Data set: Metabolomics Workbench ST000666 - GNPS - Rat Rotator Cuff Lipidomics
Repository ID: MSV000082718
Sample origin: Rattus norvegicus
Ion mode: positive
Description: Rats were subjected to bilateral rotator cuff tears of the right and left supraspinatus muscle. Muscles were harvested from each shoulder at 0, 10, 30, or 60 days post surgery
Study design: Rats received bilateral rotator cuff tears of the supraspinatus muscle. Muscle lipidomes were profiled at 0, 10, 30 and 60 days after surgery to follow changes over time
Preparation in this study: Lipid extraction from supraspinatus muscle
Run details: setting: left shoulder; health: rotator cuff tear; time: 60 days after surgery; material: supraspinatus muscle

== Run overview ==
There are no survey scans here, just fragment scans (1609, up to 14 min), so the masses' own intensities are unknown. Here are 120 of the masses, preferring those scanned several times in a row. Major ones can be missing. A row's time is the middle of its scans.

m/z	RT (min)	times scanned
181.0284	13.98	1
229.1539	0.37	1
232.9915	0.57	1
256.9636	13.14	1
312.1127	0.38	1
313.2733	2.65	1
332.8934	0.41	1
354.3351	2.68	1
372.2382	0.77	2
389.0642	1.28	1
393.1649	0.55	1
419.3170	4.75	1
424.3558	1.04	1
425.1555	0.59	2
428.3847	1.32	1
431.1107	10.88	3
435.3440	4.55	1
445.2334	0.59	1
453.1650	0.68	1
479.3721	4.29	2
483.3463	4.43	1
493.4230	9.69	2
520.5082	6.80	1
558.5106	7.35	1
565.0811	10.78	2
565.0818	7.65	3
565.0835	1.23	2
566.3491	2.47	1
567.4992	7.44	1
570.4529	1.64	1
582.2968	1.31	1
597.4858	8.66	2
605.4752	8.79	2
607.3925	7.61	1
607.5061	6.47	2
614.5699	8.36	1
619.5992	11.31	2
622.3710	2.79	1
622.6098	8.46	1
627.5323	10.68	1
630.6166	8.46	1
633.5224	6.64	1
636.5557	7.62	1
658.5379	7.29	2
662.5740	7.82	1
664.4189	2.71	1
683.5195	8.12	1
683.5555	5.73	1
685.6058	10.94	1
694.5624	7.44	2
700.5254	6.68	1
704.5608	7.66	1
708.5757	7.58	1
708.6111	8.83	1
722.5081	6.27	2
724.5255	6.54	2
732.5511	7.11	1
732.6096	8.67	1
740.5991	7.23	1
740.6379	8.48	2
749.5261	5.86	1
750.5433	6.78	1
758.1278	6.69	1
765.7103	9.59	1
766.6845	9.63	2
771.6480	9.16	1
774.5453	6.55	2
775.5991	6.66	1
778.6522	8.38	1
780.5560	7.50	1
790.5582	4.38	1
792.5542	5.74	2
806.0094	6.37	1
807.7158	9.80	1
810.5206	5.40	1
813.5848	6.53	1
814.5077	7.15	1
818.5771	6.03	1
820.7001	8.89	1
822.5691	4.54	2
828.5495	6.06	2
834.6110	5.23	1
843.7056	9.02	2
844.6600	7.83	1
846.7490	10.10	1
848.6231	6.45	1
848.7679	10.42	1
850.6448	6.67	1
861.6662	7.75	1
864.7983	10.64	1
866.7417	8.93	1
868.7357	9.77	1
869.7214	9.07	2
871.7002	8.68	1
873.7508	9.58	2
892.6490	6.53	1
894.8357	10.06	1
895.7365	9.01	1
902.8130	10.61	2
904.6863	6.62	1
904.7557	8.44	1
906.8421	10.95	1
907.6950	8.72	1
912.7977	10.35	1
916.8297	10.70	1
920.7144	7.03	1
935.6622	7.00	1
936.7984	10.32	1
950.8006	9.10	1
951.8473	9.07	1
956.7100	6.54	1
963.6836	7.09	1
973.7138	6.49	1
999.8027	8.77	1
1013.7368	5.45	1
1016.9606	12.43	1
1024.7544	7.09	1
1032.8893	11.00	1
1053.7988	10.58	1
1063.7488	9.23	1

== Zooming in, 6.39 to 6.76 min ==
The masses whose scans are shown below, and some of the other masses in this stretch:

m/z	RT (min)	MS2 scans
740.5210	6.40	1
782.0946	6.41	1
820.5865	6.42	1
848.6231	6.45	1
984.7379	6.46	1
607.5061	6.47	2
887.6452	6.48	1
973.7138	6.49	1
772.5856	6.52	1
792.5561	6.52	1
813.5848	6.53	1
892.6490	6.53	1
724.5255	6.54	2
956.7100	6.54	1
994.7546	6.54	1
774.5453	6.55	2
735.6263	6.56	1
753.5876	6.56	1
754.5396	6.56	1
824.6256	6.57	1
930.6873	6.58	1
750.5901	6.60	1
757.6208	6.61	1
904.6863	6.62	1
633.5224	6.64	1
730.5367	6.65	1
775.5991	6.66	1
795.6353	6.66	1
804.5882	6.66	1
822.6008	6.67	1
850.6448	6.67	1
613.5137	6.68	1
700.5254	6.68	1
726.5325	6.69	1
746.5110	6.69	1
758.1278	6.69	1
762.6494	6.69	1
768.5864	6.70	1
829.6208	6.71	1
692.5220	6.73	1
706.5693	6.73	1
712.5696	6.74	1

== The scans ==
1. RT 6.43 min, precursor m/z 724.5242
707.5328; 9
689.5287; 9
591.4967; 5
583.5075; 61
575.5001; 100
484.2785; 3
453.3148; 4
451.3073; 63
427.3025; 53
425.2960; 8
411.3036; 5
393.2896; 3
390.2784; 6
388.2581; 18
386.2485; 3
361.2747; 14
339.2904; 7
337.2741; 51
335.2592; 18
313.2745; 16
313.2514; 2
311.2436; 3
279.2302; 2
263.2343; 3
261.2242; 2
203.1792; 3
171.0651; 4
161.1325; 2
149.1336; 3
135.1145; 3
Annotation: Best ion formula, uncertain: C41H75NO7P+. Likely class: Glycerophospholipids.
Peak assignments:
  583.5075: C39H67O3+ (loss of C2H8NO4P)
  411.3036: C24H44O3P+
  361.2747: C23H37O3+
  339.2904: C21H39O3+
  337.2741: C21H37O3+
  335.2592: C21H35O3+
  313.2745: C19H37O3+
  171.0651: C8H11O4+

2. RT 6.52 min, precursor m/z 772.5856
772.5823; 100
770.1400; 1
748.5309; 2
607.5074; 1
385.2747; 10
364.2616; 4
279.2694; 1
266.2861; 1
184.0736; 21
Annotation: Best ion formula, uncertain: C43H83NO8P+.
Peak assignments:
  772.5823: C43H83NO8P+ precursor
  266.2861: C18H36N+
  184.0736: C5H15NO4P+

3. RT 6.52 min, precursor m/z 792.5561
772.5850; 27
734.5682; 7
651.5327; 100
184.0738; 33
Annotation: Best ion formula, uncertain: C45H79NO8P+. This scan alone may not settle the call.

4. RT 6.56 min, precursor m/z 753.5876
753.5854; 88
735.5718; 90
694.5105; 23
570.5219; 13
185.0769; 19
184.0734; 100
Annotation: Likely formula C43H81N2O6P ([M+H]+, ion C43H82N2O6P+).

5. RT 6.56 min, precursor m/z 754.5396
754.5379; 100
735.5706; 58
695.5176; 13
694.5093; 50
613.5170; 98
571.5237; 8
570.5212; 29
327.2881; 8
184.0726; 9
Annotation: Best ion formula, uncertain: C42H77NO8P+. This scan alone may not settle the call.
Peak assignments:
  754.5379: C42H77NO8P+ precursor
  613.5170: C40H69O4+ (loss of C2H8NO4P)
  327.2881: C20H39O3+
  184.0726: C5H15NO4P+

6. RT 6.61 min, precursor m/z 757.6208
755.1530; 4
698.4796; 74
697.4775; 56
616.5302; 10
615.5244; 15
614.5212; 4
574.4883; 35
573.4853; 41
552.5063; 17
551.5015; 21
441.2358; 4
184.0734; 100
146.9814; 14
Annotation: Lipid SM 38:2;O2 (C43H85N2O6P, [M+H]+); chains and positions are not fixed.

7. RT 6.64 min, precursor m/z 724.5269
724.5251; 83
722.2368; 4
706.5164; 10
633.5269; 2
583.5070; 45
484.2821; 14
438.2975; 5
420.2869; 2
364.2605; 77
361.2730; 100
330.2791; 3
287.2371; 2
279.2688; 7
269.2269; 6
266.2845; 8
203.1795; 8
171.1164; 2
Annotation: A weak lead: PE O-36:5, C41H74NO7P, [M+H]+.
Peak assignments:
  724.5251: C41H75NO7P+ precursor
  706.5164: C41H73NO6P+ (loss of H2O)
  583.5070: C39H67O3+ (loss of C2H8NO4P)
  484.2821: C25H43NO6P+
  438.2975: C21H45NO6P+
  364.2605: C18H39NO4P+
  361.2730: C23H37O3+
  279.2688: C19H35O+
  269.2269: C20H29+
  266.2845: C18H36N+
  203.1795: C15H23+

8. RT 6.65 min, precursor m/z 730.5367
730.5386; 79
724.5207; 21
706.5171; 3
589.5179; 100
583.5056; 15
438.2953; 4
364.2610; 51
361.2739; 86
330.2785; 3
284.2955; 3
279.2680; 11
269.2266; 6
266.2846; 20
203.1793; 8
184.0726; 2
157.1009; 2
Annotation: Fragments are those of a phosphatidylethanolamine. Mass fits PE 35:2, C40H76NO8P, as [M+H]+.
Peak assignments:
  730.5386: C40H77NO8P+ precursor
  589.5179: C38H69O4+ (loss of C2H8NO4P)
  583.5056: C39H67O3+
  361.2739: C23H37O3+
  279.2680: C19H35O+
  269.2266: C20H29+
  266.2846: C18H36N+
  203.1793: C15H23+

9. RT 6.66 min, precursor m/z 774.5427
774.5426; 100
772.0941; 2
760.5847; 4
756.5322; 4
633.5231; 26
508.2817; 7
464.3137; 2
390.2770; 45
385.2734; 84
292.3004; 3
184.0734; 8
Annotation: Ion formula C45H77NO7P+; adduct and structure open.
Peak assignments:
  774.5426: C45H77NO7P+ precursor
  756.5322: C45H75NO6P+ (loss of H2O)
  508.2817: C27H43NO6P+
  184.0734: C5H15NO4P+

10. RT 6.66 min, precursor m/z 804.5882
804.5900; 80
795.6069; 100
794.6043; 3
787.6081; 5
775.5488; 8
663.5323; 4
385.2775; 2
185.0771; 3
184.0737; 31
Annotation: Best ion formula, uncertain: C47H83NO7P+. This scan alone may not settle the call.

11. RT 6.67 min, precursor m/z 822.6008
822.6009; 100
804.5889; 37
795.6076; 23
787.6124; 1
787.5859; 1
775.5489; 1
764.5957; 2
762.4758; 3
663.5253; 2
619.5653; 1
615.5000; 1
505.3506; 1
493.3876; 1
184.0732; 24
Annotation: Best ion formula, uncertain: C47H85NO8P+.
Peak assignments:
  822.6009: C47H85NO8P+ precursor
  804.5889: C47H83NO7P+ (loss of H2O)
  764.5957: C45H83NO6P+ (loss of C2H2O2)
  184.0732: C5H15NO4P+

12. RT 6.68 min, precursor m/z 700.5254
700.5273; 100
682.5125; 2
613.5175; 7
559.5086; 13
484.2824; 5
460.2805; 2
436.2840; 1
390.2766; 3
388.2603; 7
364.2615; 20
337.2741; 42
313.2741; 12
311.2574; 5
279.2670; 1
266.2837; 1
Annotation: Ion formula C39H75NO7P+; adduct and structure open. Likely class: Glycerophospholipids.
Peak assignments:
  700.5273: C39H75NO7P+ precursor
  682.5125: C39H73NO6P+ (loss of H2O)
  559.5086: C37H67O3+ (loss of C2H8NO4P)
  460.2805: C23H43NO6P+
  390.2766: C20H41NO4P+
  388.2603: C20H39NO4P+
  337.2741: C21H37O3+
  313.2741: C19H37O3+
  311.2574: C19H35O3+

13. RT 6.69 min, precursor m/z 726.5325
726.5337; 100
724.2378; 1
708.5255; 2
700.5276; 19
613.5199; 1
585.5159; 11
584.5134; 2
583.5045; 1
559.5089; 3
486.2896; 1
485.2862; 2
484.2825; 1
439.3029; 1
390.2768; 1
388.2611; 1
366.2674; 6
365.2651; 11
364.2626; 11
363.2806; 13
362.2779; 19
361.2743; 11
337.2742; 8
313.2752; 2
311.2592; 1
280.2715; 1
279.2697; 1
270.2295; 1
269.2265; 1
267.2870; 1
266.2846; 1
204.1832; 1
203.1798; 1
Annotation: Best ion formula, uncertain: C41H75NO7P+. What was isolated is the M+2 isotope of that ion.

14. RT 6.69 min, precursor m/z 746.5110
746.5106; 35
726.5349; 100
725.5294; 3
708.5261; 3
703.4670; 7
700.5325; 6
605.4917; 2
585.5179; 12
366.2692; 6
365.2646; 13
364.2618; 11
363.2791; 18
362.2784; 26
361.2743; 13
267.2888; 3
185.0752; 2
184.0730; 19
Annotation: Best ion formula, uncertain: C41H74NNaO7P+. Likely class: Glycerophospholipids. Another ion of the same compound would help confirm this.
Peak assignments:
  746.5106: C41H74NNaO7P+ precursor
  703.4670: C39H69NaO7P+ (loss of C2H5N)
  365.2646: C20H38NaO4+

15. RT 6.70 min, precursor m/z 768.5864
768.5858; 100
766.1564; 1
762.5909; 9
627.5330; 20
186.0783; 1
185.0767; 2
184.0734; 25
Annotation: Lipid: PC O-36:4 (C44H82NO7P, [M+H]+).
Peak assignments:
  768.5858: C44H83NO7P+ precursor
  627.5330: C41H71O4+
  184.0734: C5H15NO4P+

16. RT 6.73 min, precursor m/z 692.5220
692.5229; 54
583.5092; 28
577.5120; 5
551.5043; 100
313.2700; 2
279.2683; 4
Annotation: Fragments are those of a phosphatidylethanolamine. Mass fits PE 32:0, C37H74NO8P, as [M+H]+.
Peak assignments:
  692.5229: C37H75NO8P+ precursor
  551.5043: C35H67O4+ (loss of C2H8NO4P)

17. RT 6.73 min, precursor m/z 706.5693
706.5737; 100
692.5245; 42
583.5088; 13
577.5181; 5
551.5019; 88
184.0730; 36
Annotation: Probably PE O-34:0, C39H80NO7P, as [M+H]+. This scan alone may not settle the call.
Peak assignments:
  706.5737: C39H81NO7P+ precursor
  577.5181: C37H69O4+
  551.5019: C35H67O4+
  184.0730: C5H15NO4P+

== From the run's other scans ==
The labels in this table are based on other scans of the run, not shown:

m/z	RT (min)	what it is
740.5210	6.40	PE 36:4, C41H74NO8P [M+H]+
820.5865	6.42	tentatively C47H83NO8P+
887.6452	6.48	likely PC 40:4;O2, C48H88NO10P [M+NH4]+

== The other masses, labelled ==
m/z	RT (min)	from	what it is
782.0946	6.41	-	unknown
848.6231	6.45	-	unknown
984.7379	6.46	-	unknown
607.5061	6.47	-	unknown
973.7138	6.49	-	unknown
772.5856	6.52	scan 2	tentatively C43H83NO8P+
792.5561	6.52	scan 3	tentatively C45H79NO8P+
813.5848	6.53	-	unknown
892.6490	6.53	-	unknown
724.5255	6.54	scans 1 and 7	tentatively PE O-36:5, C41H74NO7P [M+H]+
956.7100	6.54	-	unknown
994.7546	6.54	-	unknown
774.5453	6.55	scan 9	C45H77NO7P+
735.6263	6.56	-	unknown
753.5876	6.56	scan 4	probably C43H81N2O6P [M+H]+
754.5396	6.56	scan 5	tentatively C42H77NO8P+
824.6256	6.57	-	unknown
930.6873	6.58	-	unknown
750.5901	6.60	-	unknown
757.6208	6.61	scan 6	likely SM 38:2;O2, C43H85N2O6P [M+H]+
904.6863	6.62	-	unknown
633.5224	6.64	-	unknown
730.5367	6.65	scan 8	PE 35:2, C40H76NO8P [M+H]+
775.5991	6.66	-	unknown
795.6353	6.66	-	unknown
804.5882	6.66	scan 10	tentatively C47H83NO7P+
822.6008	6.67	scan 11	tentatively C47H85NO8P+
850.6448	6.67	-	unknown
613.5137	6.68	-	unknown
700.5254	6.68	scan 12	C39H75NO7P+
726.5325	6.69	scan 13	perhaps an isotope peak of C41H75NO7P+
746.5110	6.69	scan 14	tentatively C41H74NNaO7P+
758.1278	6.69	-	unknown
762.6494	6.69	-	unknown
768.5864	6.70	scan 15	PC O-36:4, C44H82NO7P [M+H]+
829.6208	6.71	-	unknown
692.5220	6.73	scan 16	PE 32:0, C37H74NO8P [M+H]+
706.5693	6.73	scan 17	likely PE O-34:0, C39H80NO7P [M+H]+
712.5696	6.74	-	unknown